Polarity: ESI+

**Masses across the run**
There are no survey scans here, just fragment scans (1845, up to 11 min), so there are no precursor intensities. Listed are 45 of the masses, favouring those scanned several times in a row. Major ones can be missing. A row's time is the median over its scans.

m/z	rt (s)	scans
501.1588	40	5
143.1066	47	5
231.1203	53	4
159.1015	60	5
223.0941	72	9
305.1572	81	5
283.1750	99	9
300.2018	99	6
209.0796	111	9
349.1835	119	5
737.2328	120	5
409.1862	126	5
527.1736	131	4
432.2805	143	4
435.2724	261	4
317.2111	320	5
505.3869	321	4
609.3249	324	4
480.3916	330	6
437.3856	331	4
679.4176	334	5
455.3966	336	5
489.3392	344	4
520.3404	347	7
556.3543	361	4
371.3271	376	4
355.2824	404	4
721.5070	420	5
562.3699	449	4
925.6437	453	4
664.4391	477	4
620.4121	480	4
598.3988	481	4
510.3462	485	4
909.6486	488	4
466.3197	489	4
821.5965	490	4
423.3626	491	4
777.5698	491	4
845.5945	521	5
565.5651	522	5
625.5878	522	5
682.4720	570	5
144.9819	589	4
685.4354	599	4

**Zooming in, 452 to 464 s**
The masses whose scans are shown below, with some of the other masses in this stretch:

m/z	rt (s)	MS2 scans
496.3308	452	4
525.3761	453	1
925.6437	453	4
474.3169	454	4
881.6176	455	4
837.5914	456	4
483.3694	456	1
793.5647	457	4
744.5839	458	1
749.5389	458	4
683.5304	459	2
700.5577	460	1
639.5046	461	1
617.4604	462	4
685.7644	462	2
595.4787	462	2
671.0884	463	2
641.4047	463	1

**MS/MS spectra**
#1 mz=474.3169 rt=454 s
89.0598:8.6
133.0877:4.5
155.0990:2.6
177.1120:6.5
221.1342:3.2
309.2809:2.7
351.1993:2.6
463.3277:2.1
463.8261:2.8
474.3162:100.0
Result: Fragments with one fitting formula: 89.0598 C4H9O2+.

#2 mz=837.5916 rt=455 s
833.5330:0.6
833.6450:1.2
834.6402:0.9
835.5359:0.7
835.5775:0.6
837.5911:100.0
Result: Best ion formula, uncertain: C42H86NaO14+. Another ion of the same compound would help confirm this.

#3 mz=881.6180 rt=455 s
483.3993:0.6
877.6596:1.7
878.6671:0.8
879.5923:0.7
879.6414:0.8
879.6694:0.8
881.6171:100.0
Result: Best ion formula, uncertain: C44H90NaO15+. Another ion of the same compound would help confirm this.

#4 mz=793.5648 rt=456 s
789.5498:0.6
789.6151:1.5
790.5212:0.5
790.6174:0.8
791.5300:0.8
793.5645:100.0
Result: Composition C40H82NaO13+; not identified further. Another ion of the same compound would help confirm this.

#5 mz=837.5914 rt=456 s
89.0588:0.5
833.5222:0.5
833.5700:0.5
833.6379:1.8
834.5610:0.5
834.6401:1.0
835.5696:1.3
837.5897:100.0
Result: Best ion formula, uncertain: C42H86NaO14+. Another ion of the same compound would help confirm this.

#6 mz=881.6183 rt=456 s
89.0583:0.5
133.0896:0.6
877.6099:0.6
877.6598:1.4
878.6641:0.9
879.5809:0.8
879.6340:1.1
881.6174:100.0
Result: Best ion formula, uncertain: C44H90NaO15+. Another ion of the same compound would help confirm this.

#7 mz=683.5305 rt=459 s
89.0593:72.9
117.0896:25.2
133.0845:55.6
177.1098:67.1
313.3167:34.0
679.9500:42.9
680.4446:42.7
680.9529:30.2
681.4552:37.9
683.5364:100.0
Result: Fragments with one fitting formula: 89.0593 C4H9O2+.

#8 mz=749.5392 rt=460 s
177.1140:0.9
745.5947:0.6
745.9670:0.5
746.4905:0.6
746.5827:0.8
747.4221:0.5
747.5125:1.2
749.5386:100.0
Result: Best ion formula, uncertain: C38H78NaO12+. Another ion of the same compound would help confirm this.

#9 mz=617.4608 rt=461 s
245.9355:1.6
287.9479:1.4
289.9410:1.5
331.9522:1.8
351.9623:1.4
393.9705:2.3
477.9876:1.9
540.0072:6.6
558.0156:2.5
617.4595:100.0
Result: Best ion formula, uncertain: C32H66NaO9+. Another ion of the same compound would help confirm this.

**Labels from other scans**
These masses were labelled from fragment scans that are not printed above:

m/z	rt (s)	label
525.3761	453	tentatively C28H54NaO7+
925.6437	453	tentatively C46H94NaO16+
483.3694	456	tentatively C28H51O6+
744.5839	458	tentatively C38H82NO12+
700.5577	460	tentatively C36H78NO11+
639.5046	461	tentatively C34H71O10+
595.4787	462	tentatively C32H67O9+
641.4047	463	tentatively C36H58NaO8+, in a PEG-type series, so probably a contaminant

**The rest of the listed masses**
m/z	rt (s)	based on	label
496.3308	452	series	likely an ethoxylated polymer, in a series 44.026 Da apart in neutral mass
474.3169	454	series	likely an ethoxylated polymer, in a series 44.026 Da apart in neutral mass
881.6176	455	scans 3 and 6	tentatively C44H90NaO15+
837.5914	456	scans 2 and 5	tentatively C42H86NaO14+
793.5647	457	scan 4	probably C40H82NaO13+
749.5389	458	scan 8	tentatively C38H78NaO12+
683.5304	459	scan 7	no label
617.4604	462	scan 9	tentatively C32H66NaO9+
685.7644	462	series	likely an ethoxylated polymer, in a series 44.026 Da apart in neutral mass
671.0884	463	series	likely an ethoxylated polymer, in a series 44.026 Da apart in neutral mass